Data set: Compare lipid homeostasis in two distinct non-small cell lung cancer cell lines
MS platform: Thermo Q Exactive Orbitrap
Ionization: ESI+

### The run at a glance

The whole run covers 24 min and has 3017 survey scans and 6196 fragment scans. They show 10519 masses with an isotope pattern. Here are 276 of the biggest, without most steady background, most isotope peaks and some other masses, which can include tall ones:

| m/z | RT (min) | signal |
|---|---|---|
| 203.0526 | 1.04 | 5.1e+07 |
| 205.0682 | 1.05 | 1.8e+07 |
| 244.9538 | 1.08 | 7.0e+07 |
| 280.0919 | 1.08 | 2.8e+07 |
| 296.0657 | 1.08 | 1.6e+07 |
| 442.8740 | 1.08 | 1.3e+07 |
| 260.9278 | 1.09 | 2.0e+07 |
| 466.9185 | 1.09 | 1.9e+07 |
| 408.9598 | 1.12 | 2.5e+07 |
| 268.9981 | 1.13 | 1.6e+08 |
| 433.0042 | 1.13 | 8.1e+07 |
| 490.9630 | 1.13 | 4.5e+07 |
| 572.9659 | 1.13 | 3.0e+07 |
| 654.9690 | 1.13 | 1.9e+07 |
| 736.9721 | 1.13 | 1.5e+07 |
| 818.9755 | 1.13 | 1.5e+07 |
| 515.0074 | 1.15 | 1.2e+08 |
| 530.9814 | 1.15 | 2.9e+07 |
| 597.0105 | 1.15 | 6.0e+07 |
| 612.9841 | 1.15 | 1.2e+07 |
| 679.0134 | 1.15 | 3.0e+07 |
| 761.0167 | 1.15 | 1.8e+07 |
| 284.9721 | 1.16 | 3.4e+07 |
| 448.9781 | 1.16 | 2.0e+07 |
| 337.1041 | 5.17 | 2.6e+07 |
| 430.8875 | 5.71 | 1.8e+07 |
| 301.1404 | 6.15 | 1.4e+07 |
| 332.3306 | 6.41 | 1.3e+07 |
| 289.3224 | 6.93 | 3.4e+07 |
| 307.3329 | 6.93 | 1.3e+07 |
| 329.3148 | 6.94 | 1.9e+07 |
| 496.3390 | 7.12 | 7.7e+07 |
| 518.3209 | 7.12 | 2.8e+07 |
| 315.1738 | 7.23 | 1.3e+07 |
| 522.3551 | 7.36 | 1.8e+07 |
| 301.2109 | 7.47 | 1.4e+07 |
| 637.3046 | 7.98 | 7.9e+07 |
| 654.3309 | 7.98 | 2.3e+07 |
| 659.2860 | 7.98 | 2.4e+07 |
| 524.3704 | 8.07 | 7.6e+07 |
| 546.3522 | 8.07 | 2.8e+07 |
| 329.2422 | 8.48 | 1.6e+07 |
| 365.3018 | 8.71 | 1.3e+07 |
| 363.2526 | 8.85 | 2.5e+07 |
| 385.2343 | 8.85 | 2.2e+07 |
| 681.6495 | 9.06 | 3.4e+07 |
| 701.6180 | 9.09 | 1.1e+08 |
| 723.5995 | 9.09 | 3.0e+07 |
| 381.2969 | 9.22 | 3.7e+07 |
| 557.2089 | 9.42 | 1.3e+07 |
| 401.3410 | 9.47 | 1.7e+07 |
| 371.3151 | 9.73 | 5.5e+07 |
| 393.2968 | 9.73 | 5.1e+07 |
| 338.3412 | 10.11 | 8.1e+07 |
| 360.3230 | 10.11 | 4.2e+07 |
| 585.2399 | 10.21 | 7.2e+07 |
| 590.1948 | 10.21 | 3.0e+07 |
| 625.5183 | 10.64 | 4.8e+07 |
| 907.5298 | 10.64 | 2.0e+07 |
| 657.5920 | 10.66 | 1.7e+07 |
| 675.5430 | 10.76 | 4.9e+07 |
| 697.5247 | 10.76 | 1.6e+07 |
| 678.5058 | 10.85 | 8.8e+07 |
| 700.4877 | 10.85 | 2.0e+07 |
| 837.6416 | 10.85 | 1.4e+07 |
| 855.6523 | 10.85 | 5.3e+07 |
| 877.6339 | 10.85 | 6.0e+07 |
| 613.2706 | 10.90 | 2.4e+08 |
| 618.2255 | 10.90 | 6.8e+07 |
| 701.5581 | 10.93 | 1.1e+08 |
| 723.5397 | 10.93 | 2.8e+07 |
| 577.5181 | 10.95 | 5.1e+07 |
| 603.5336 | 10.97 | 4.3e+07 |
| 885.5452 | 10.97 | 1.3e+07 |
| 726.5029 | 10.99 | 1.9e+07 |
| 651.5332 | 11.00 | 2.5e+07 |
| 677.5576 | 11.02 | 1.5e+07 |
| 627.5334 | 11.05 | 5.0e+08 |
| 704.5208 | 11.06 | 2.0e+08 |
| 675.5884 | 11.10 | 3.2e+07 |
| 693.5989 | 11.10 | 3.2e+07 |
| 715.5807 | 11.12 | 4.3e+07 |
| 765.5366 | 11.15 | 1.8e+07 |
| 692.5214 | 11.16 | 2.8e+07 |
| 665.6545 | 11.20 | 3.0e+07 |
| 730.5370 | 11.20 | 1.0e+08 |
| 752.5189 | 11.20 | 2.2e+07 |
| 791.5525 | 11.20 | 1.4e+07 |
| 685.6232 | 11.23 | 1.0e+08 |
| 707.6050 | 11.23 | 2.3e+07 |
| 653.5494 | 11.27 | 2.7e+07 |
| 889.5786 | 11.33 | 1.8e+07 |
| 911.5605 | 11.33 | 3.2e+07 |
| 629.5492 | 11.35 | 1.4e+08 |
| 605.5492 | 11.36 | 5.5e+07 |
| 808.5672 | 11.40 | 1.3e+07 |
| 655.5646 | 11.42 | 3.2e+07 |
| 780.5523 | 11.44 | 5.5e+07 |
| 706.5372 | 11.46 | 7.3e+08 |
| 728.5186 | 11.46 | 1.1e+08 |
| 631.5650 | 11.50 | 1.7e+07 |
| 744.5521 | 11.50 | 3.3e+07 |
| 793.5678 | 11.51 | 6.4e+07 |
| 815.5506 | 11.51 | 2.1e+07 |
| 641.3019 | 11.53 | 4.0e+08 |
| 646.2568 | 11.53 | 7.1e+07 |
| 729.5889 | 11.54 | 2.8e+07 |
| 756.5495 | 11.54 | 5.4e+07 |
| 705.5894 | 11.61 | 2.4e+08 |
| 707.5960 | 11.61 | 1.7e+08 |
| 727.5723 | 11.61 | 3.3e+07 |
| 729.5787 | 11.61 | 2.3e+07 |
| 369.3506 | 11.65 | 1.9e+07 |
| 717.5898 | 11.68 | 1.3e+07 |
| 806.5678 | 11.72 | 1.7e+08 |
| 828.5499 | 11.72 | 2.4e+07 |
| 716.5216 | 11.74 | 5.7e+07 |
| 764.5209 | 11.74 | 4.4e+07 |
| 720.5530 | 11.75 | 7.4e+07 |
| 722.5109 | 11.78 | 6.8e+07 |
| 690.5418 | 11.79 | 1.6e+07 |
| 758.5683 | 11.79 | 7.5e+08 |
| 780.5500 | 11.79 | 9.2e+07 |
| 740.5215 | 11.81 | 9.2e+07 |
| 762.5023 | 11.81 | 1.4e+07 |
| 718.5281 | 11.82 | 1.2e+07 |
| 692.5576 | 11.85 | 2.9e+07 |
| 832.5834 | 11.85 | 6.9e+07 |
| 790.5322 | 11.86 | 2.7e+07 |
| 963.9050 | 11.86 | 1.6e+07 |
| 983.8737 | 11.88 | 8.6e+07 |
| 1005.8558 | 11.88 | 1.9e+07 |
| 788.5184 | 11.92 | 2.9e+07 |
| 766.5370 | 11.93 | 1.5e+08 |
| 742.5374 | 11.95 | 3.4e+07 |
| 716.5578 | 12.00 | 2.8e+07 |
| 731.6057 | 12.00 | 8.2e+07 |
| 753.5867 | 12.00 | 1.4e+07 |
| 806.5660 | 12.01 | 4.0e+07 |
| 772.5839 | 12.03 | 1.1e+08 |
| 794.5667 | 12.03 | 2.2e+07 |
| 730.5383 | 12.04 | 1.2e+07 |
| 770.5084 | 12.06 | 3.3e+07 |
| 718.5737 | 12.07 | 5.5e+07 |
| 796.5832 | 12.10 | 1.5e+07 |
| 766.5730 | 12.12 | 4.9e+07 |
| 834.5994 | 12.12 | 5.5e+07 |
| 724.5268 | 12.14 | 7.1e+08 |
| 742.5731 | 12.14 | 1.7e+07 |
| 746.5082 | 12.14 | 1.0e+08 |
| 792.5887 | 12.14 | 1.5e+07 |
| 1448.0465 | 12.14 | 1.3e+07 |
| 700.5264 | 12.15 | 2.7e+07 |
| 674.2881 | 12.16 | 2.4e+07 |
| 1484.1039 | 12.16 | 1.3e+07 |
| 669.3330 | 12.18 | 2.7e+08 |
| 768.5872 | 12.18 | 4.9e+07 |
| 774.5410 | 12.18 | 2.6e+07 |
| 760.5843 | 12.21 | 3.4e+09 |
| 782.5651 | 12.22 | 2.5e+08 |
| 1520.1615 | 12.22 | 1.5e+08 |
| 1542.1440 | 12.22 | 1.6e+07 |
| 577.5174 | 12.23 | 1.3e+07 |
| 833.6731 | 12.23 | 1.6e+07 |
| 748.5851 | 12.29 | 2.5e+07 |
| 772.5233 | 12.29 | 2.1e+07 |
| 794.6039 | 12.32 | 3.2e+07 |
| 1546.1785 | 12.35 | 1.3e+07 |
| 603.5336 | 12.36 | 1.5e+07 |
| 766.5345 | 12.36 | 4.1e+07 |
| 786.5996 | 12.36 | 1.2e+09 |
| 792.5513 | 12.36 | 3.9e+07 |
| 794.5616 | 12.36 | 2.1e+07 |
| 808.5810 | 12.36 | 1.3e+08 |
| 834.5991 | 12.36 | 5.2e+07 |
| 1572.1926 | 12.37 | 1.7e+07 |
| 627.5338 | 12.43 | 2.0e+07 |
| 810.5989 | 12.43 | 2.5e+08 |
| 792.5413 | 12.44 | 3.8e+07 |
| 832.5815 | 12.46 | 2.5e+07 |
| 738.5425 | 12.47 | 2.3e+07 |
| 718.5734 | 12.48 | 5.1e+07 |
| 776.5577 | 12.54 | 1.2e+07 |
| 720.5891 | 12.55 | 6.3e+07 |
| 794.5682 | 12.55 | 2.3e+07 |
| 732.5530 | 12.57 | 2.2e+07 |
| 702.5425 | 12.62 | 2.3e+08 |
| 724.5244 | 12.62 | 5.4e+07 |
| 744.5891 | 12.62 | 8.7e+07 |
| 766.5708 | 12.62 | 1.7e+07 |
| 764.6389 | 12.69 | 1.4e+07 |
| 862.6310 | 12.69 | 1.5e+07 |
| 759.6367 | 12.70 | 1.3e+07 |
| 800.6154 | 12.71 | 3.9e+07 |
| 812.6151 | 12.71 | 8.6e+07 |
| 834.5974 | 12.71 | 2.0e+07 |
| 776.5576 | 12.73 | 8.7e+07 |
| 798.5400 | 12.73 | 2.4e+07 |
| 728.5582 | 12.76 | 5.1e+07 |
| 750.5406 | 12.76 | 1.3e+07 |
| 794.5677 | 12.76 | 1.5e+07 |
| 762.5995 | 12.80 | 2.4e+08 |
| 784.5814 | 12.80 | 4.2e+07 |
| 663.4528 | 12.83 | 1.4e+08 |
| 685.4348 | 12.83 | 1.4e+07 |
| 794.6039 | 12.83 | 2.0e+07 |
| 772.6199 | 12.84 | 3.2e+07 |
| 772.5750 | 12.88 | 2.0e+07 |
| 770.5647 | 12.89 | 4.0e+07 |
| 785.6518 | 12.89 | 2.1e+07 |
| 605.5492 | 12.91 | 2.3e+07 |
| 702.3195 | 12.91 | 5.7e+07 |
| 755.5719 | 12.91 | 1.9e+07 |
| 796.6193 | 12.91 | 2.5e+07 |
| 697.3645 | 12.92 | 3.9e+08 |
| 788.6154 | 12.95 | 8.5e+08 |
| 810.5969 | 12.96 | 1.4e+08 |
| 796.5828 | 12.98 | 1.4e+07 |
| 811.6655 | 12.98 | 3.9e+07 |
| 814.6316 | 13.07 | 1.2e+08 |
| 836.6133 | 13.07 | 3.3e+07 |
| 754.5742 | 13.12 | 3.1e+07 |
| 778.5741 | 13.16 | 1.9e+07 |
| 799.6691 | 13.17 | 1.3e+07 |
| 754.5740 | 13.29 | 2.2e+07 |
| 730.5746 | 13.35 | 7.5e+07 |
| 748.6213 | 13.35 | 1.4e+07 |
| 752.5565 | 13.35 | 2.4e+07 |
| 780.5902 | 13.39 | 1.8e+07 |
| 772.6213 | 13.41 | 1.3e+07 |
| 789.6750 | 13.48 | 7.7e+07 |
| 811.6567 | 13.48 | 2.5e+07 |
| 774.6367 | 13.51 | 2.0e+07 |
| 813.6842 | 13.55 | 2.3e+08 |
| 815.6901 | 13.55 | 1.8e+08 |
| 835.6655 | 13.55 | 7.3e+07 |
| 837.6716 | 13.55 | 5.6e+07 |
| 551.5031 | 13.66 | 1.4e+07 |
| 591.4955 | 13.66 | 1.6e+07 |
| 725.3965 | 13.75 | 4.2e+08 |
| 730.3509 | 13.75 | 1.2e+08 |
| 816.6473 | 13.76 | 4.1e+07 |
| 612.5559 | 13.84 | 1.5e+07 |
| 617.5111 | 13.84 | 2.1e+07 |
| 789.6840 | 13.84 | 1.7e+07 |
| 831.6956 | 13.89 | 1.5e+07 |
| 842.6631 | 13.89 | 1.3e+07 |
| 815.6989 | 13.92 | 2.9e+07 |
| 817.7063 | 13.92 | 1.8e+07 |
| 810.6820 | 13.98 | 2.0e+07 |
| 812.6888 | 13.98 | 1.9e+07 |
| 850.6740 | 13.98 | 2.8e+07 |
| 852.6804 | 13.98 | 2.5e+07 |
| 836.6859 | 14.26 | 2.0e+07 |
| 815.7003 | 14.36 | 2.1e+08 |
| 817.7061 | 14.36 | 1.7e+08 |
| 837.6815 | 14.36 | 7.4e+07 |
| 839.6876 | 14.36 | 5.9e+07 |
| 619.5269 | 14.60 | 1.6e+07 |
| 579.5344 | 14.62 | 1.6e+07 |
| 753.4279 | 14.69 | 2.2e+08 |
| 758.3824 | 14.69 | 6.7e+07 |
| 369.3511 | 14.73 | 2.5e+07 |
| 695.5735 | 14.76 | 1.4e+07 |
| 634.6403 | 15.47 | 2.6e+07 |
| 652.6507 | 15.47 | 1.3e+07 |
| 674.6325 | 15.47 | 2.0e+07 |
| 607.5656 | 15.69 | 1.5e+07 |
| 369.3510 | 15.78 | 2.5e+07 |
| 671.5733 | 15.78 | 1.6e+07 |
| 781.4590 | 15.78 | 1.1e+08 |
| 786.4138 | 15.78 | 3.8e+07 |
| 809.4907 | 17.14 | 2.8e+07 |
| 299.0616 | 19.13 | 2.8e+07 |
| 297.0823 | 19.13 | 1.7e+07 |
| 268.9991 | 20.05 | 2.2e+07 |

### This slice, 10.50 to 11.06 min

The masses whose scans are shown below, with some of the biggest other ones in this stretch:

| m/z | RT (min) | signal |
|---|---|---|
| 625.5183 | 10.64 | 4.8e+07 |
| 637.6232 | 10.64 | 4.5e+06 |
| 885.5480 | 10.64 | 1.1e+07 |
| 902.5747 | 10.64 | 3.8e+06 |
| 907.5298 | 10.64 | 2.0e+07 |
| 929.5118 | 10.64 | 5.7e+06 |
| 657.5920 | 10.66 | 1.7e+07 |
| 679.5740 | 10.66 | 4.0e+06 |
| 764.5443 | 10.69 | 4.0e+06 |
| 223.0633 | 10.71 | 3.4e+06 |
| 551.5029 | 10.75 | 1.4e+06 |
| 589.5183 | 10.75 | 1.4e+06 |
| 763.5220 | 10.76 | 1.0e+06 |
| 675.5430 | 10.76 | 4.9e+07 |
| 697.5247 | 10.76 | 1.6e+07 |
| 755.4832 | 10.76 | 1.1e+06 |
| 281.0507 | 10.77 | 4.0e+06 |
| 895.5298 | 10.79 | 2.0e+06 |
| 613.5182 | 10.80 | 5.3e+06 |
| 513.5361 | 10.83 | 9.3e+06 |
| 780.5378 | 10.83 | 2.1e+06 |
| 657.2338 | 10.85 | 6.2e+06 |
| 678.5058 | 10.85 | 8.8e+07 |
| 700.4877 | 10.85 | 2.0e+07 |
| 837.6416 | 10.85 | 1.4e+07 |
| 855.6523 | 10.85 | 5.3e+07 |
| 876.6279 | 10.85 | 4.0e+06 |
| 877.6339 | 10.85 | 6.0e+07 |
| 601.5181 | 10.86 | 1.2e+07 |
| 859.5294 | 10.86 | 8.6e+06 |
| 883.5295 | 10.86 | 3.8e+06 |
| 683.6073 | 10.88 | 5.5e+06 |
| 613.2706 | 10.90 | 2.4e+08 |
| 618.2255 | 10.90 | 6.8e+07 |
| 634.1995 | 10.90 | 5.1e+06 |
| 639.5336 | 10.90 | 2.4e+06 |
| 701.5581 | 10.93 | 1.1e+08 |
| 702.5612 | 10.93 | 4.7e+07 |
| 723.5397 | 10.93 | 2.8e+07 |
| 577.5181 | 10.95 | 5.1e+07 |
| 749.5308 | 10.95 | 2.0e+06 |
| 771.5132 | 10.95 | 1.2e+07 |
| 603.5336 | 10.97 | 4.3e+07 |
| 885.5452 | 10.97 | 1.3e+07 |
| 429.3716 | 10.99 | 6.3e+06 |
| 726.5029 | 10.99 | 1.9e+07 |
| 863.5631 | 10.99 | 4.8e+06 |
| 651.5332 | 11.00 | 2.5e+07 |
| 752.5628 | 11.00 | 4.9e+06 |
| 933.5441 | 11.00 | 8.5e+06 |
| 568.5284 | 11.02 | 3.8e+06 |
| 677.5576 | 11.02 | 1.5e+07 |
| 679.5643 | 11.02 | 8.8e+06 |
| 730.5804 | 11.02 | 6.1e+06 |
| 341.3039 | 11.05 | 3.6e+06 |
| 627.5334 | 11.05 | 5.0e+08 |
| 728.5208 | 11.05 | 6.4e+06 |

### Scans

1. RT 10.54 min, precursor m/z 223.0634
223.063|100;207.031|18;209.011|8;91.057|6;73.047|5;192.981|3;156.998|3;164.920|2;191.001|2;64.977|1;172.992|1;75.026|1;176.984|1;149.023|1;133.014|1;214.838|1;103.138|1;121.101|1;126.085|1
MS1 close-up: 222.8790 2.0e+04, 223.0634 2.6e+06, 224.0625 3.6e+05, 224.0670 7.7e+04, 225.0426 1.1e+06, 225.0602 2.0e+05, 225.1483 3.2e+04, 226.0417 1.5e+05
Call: Reads as siloxane background ion. (p = 0.95)

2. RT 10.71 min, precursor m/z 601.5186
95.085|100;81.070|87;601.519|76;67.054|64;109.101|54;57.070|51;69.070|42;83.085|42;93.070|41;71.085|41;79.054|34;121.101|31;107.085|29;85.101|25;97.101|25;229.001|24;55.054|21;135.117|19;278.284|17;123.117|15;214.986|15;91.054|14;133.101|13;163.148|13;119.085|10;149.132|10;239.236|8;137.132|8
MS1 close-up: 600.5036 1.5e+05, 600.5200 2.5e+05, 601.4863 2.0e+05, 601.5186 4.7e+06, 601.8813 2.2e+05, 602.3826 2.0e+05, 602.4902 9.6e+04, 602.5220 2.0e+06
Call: C39H69O4+; most likely C39H70O5 as [M+H-H2O]+. No structure assigned. (p = 0.89). Class: Glycerolipids.
Assigned peaks: 55.054: C4H7+; 57.070: C4H9+; 67.054: C5H7+; 69.070: C5H9+; 71.085: C5H11+; 79.054: C6H7+; 81.070: C6H9+; 83.085: C6H11+; 85.101: C6H13+; 91.054: C7H7+; 93.070: C7H9+; 95.085: C7H11+; 97.101: C7H13+; 107.085: C8H11+; 109.101: C8H13+; 119.085: C9H11+; 121.101: C9H13+; 123.117: C9H15+; 133.101: C10H13+; 135.117: C10H15+; 137.132: C10H17+; 149.132: C11H17+; 163.148: C12H19+; 239.236: C16H31O+; 601.519: C39H69O4+ precursor

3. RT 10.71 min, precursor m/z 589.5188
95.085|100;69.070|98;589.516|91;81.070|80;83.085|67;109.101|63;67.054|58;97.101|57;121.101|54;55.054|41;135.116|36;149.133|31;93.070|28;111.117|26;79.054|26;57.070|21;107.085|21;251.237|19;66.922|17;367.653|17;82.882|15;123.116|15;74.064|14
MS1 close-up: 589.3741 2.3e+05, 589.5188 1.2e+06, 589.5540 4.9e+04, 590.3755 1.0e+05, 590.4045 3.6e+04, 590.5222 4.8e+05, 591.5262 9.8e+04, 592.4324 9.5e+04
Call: C38H69O4+; most likely C38H70O5 as [M+H-H2O]+. No structure assigned. (p = 0.87). Class: Glycerolipids.
Assigned peaks: 55.054: C4H7+; 57.070: C4H9+; 67.054: C5H7+; 69.070: C5H9+; 79.054: C6H7+; 81.070: C6H9+; 83.085: C6H11+; 93.070: C7H9+; 95.085: C7H11+; 97.101: C7H13+; 107.085: C8H11+; 109.101: C8H13+; 111.117: C8H15+; 121.101: C9H13+; 123.116: C9H15+; 135.116: C10H15+; 149.133: C11H17+; 251.237: C17H31O+; 589.516: C38H69O4+ precursor

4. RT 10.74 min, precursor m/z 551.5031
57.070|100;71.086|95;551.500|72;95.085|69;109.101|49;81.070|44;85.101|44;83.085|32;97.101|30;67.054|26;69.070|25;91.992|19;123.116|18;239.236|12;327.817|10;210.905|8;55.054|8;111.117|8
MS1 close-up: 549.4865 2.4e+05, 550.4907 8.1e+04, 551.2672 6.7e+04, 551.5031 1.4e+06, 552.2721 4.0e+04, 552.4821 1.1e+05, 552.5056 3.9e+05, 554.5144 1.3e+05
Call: The ion is C35H67O4+. (p = 1.00). Class: Glycerolipids.
Assigned peaks: 55.054: C4H7+; 57.070: C4H9+; 67.054: C5H7+; 69.070: C5H9+; 71.086: C5H11+; 81.070: C6H9+; 83.085: C6H11+; 85.101: C6H13+; 95.085: C7H11+; 97.101: C7H13+; 109.101: C8H13+; 111.117: C8H15+; 123.116: C9H15+; 239.236: C16H31O+; 551.500: C35H67O4+ precursor

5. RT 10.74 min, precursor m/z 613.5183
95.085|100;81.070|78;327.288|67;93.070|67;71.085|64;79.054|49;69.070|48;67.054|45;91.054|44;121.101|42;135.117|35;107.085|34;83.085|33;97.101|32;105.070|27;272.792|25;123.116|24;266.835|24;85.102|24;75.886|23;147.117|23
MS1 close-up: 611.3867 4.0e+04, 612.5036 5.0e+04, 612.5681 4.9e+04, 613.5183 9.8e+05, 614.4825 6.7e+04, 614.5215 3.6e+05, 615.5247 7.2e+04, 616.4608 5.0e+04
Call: Best ion formula, uncertain: C40H69O4+.
Assigned peaks: 67.054: C5H7+; 69.070: C5H9+; 71.085: C5H11+; 79.054: C6H7+; 81.070: C6H9+; 83.085: C6H11+; 85.102: C6H13+; 91.054: C7H7+; 93.070: C7H9+; 95.085: C7H11+; 97.101: C7H13+; 105.070: C8H9+; 107.085: C8H11+; 121.101: C9H13+; 135.117: C10H15+; 147.117: C11H15+; 327.288: C20H39O3+

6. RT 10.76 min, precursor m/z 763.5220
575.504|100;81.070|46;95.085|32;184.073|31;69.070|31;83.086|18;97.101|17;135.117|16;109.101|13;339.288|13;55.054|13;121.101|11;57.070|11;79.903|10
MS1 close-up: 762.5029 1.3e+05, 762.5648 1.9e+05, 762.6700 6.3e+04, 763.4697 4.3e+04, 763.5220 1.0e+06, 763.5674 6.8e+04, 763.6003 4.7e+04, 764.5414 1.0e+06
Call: Low-mass fragments fit 135.117 C10H15+, 121.101 C9H13+, 109.101 C8H13+, 97.101 C7H13+, 95.085 C7H11+, 83.086 C6H11+, 81.070 C6H9+, 69.070 C5H9+, 57.070 C4H9+, 55.054 C4H7+. Formula: undetermined. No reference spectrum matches.

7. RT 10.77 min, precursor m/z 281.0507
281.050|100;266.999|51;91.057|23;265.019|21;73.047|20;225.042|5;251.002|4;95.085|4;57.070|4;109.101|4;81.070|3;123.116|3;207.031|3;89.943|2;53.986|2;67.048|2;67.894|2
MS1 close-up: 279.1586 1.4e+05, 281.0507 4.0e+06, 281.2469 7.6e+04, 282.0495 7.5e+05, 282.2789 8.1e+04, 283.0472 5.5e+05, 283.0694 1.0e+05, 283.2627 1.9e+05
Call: Reads as siloxane background ion. (p = 0.95)

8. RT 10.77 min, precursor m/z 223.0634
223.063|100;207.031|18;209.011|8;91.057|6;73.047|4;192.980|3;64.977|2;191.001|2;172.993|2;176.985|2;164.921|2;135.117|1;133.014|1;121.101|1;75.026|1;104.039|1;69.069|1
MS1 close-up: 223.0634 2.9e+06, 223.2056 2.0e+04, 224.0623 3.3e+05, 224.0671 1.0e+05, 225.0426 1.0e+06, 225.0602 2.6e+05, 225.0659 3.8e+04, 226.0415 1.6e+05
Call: Reads as siloxane background ion. (p = 0.95)

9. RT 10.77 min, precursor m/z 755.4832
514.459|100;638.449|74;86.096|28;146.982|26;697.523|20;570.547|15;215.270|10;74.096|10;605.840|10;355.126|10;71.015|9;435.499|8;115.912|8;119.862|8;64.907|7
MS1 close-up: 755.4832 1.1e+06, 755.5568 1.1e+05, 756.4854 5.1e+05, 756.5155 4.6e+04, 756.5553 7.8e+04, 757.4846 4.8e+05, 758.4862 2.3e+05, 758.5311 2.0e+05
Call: Low-mass fragments fit 86.096 C5H12N+, 74.096 C4H12N+. Often a marker: 86.096 (leucine or isoleucine immonium); isomers are possible. Formula: undetermined. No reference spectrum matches.

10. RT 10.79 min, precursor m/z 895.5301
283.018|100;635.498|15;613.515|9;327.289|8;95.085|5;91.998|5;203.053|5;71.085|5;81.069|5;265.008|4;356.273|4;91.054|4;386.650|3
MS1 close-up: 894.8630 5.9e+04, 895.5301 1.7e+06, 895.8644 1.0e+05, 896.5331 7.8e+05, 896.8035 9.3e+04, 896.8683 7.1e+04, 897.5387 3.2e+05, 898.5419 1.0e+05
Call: C46H81NaO13P+; most likely C46H81O13P as [M+Na]+. No structure assigned. (p = 0.94). Class: Glycerophospholipids.
Assigned peaks: 71.085: C5H11+; 81.069: C6H9+; 95.085: C7H11+; 203.053: C6H12NaO6+; 265.008: C6H11NaO8P+; 283.018: C6H13NaO9P+; 327.289: C20H39O3+; 613.515: C38H70NaO4+

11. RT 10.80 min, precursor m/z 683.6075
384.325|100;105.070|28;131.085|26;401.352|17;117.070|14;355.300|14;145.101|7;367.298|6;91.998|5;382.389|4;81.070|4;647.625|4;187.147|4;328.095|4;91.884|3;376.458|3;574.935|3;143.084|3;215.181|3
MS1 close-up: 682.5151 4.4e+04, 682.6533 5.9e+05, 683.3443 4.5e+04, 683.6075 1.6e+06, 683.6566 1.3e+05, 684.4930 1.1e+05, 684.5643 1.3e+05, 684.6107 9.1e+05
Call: Tentative formulas, best first: C44H79N2O3+, score 0.78. Top candidate: [M+H]+ of C44H78N2O3. Assuming C44H79N2O3+: assigned product ions: 401.352 C26H45N2O+, 384.325 C26H42NO+, 367.298 C26H39O+, 355.300 C25H39O+, 145.101 C11H13+, 131.085 C10H11+, 117.070 C9H9+, 105.070 C8H9+, 81.070 C6H9+. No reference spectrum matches.

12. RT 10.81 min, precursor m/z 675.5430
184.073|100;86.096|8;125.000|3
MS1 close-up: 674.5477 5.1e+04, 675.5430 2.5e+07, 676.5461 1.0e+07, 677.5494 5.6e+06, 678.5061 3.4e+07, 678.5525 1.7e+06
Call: Lipid: SM 32:1;O2 (C37H75N2O6P, [M+H]+).
Assigned peaks: 86.096: C5H12N+; 184.073: C5H15NO4P+

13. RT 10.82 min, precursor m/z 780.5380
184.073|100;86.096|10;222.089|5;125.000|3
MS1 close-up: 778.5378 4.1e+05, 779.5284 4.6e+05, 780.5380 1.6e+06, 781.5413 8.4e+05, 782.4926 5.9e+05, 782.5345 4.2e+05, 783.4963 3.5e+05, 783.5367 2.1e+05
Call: Best ion formula, uncertain: C40H79NO11P+. Another ion of the same compound would help confirm this. (p = 0.56).
Assigned peaks: 86.096: C5H12N+; 184.073: C5H15NO4P+; 222.089: C8H17NO4P+

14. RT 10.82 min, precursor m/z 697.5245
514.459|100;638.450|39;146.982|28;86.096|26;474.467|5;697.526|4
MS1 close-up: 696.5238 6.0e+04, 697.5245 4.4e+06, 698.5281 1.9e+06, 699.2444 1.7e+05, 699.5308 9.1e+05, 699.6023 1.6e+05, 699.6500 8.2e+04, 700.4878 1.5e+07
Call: Elutes with scan 12, and the two masses fit one molecule, C37H75N2O6P, as [M+H]+ there and [M+Na]+ here. Lipid SM 32:1;O2 (C37H75N2O6P, [M+Na]+); chains and positions are not fixed. (p = 0.97).
Assigned peaks: 86.096: C5H12N+; 146.982: C2H5NaO4P+; 474.467: C32H60NO+; 514.459: C32H61NNaO2+; 638.450: C34H66NNaO6P+ (loss of C3H9N); 697.526: C37H75N2NaO6P+ precursor

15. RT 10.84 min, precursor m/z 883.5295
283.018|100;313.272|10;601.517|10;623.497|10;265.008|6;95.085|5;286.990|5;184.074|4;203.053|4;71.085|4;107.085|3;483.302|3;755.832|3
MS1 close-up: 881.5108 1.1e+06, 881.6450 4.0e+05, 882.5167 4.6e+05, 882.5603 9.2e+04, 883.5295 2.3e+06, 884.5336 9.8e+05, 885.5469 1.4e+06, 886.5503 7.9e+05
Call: C45H81NaO13P+; most likely C45H81O13P as [M+Na]+. No structure assigned. (p = 0.93). Class: Glycerophospholipids.
Assigned peaks: 95.085: C7H11+; 203.053: C6H12NaO6+; 265.008: C6H11NaO8P+; 283.018: C6H13NaO9P+; 313.272: C19H37O3+

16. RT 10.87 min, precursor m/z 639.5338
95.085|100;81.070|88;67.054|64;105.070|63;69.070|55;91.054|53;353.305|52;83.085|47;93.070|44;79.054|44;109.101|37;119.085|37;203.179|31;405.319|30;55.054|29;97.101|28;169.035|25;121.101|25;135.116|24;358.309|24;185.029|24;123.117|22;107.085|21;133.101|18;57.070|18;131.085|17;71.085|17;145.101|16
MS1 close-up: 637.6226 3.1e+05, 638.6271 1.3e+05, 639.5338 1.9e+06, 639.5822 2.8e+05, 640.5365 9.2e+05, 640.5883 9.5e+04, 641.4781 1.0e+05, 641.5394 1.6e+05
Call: Best ion formula, uncertain: C42H71O4+. (p = 0.51).
Assigned peaks: 55.054: C4H7+; 57.070: C4H9+; 67.054: C5H7+; 69.070: C5H9+; 71.085: C5H11+; 79.054: C6H7+; 81.070: C6H9+; 83.085: C6H11+; 91.054: C7H7+; 93.070: C7H9+; 95.085: C7H11+; 97.101: C7H13+; 105.070: C8H9+; 107.085: C8H11+; 109.101: C8H13+; 119.085: C9H11+; 121.101: C9H13+; 123.117: C9H15+; 131.085: C10H11+; 133.101: C10H13+; 135.116: C10H15+; 145.101: C11H13+; 203.179: C15H23+; 353.305: C22H41O3+

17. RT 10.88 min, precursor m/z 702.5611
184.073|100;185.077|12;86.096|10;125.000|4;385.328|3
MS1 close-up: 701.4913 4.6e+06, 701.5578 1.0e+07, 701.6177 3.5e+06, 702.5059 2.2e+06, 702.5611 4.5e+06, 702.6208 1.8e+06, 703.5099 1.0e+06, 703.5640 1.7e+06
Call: Lipid SM 34:2;O2 (C39H77N2O6P, [M+H]+); chains and positions are not fixed. The selected precursor is its M+1 isotope peak. (p = 0.92)

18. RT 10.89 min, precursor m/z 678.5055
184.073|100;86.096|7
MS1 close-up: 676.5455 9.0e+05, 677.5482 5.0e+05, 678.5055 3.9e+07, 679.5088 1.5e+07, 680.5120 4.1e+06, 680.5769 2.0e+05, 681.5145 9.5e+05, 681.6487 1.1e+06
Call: C36H73NO8P+; most likely C36H72NO8P as [M+H]+. No structure assigned. (p = 1.00). Class: Glycerophospholipids.
Assigned peaks: 86.096: C5H12N+; 184.073: C5H15NO4P+

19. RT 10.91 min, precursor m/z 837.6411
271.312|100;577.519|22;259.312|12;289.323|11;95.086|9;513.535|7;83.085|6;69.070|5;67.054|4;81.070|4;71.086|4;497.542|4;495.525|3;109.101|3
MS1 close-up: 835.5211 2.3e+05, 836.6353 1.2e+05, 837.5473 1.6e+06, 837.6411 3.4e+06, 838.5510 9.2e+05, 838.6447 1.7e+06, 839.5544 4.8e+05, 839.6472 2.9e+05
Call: Low-mass fragments fit 95.086 C7H11+, 83.085 C6H11+. Formula: undetermined. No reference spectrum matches.

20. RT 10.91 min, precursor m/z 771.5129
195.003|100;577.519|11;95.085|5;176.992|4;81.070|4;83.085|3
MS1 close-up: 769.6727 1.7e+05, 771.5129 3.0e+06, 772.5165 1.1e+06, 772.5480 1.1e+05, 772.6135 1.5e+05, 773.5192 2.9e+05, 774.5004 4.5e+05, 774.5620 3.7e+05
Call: C40H77NaO10P+; most likely C40H77O10P as [M+Na]+. No structure assigned. (p = 0.92). Class: Glycerophospholipids.
Assigned peaks: 95.085: C7H11+; 195.003: C3H9NaO6P+; 577.519: C37H69O4+

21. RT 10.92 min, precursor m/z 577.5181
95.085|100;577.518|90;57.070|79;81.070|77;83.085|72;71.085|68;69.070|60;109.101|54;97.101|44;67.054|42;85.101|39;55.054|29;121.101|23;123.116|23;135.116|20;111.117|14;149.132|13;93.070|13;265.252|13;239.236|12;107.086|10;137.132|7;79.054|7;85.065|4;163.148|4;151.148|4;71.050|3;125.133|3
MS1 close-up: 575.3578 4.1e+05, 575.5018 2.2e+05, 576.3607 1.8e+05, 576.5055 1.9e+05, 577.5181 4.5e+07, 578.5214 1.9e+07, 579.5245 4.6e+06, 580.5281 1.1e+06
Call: The ion is C37H69O4+. (p = 1.00). Class: Glycerolipids.
Assigned peaks: 55.054: C4H7+; 57.070: C4H9+; 67.054: C5H7+; 69.070: C5H9+; 71.085: C5H11+; 79.054: C6H7+; 81.070: C6H9+; 83.085: C6H11+; 85.065: C5H9O+; 85.101: C6H13+; 93.070: C7H9+; 95.085: C7H11+; 97.101: C7H13+; 107.086: C8H11+; 109.101: C8H13+; 111.117: C8H15+; 121.101: C9H13+; 123.116: C9H15+; 135.116: C10H15+; 137.132: C10H17+; 149.132: C11H17+; 163.148: C12H19+; 239.236: C16H31O+; 265.252: C18H33O+; 577.518: C37H69O4+ precursor

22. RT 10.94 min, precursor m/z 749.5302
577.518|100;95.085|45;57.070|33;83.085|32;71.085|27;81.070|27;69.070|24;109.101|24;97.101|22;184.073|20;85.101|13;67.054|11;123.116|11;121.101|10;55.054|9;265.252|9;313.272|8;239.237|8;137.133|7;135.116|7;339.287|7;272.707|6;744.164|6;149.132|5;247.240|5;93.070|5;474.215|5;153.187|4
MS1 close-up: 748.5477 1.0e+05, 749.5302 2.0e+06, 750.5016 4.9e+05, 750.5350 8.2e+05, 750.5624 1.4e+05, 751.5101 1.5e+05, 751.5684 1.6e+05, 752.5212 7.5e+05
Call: Appears at about the same time as scan 20, and the two masses fit one molecule, C40H77O10P, as [M+Na]+ there and [M+H]+ here. That would make the ion C40H78O10P+.
Assigned peaks: 55.054: C4H7+; 57.070: C4H9+; 67.054: C5H7+; 69.070: C5H9+; 71.085: C5H11+; 81.070: C6H9+; 83.085: C6H11+; 85.101: C6H13+; 93.070: C7H9+; 95.085: C7H11+; 97.101: C7H13+; 109.101: C8H13+; 121.101: C9H13+; 123.116: C9H15+; 135.116: C10H15+; 137.133: C10H17+; 149.132: C11H17+; 239.237: C16H31O+; 265.252: C18H33O+; 313.272: C19H37O3+; 577.518: C37H69O4+

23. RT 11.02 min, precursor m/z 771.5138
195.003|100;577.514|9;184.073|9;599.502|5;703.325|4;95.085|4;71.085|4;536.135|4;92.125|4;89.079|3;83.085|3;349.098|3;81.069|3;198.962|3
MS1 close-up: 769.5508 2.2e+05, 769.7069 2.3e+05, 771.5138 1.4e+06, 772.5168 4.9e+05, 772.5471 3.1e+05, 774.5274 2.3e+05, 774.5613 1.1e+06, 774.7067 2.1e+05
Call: Best ion formula, uncertain: C40H77NaO10P+.
Assigned peaks: 95.085: C7H11+; 195.003: C3H9NaO6P+; 577.514: C35H70NaO4+; 599.502: C39H67O4+

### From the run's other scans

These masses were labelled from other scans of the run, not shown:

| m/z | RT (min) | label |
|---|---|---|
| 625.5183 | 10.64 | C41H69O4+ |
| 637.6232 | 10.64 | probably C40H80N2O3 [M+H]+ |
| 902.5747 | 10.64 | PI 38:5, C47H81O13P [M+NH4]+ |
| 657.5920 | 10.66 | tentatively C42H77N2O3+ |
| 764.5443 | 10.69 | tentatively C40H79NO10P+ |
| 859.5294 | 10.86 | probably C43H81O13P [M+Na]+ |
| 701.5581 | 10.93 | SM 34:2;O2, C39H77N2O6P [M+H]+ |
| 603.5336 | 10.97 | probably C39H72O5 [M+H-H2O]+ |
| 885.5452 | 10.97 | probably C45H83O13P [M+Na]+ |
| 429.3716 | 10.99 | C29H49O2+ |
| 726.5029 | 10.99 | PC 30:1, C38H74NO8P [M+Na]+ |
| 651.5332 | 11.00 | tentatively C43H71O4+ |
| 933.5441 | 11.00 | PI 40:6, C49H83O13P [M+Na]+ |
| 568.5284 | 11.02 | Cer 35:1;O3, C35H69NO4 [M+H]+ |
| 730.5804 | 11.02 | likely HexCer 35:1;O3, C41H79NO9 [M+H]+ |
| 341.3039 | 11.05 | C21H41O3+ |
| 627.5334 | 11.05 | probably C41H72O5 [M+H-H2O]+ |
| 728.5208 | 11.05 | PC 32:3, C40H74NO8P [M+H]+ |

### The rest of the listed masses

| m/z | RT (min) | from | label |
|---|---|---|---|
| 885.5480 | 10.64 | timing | probably [M+H]+ of the molecule that gives 902.5747 (PI 38:5) |
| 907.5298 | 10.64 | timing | probably [M+Na]+ of the molecule that gives 902.5747 (PI 38:5) |
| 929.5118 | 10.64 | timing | probably [M+2Na-H]+ of the molecule that gives 902.5747 (PI 38:5) |
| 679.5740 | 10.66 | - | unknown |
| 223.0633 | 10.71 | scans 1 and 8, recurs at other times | probably a siloxane background ion (perhaps background, or a peak's tail) |
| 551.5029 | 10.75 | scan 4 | C35H67O4+ |
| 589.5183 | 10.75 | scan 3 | probably C38H70O5 [M+H-H2O]+ |
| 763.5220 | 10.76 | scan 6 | unknown |
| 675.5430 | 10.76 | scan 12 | SM 32:1;O2, C37H75N2O6P [M+H]+ |
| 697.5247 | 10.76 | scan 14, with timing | probably [M+Na]+ of the molecule that gives 675.5430 (SM 32:1;O2) |
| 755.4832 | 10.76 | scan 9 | unknown |
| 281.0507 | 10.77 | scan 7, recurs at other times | probably a siloxane background ion (perhaps background, or a peak's tail) |
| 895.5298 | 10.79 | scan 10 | probably C46H81O13P [M+Na]+ |
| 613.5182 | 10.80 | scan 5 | tentatively C40H69O4+ |
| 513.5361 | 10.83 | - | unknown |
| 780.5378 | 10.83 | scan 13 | tentatively C40H79NO11P+ |
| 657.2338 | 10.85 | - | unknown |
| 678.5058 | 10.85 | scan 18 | probably C36H72NO8P [M+H]+ |
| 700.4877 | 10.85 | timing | probably [M+Na]+ of the molecule that gives 678.5058 (C36H72NO8P) |
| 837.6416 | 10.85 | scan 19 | unknown |
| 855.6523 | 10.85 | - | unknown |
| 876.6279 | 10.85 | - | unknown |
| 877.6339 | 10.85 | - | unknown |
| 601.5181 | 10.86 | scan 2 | probably C39H70O5 [M+H-H2O]+ |
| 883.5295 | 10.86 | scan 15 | probably C45H81O13P [M+Na]+ |
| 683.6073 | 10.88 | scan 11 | unknown |
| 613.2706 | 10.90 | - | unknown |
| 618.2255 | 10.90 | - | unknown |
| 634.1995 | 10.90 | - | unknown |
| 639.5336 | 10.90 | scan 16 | tentatively C42H71O4+ |
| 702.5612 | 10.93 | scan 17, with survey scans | probably an isotope peak of 701.5581 |
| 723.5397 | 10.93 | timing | probably [M+Na]+ of the molecule that gives 701.5581 (SM 34:2;O2) |
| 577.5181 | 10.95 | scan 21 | C37H69O4+ |
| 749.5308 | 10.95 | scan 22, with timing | probably [M+H]+ of the molecule that gives 771.5132 (C40H77O10P) |
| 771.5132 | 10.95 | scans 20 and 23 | probably C40H77O10P [M+Na]+ |
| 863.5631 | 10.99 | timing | probably [M+H]+ of the molecule that gives 885.5452 (C45H83O13P) |
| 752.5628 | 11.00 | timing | probably [M+Na]+ of the molecule that gives 730.5804 (likely HexCer 35:1;O3) |
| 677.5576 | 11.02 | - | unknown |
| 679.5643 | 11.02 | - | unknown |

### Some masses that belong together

- At 10.64 min, 4 masses probably come from one molecule, PI 38:5 (C47H81O13P): 902.5747 [M+NH4]+, 885.5480 [M+H]+, 907.5298 [M+Na]+ and 929.5118 [M+2Na-H]+.
- At 10.76 min, 2 masses probably come from one molecule, SM 32:1;O2 (C37H75N2O6P): 675.5430 [M+H]+ and 697.5247 [M+Na]+.
- At 10.85 min, 2 masses probably come from one molecule, C36H72NO8P: 678.5058 [M+H]+ and 700.4877 [M+Na]+.
- At 10.93 min, 2 masses probably come from one molecule, SM 34:2;O2 (C39H77N2O6P): 701.5581 [M+H]+ and 723.5397 [M+Na]+.
- At 10.95 min, 2 masses probably come from one molecule, C40H77O10P: 771.5132 [M+Na]+ and 749.5308 [M+H]+.
- At 10.97 min, 2 masses probably come from one molecule, C45H83O13P: 885.5452 [M+Na]+ and 863.5631 [M+H]+.
- At 11.02 min, 2 masses probably come from one molecule, likely HexCer 35:1;O3 (C41H79NO9): 730.5804 [M+H]+ and 752.5628 [M+Na]+.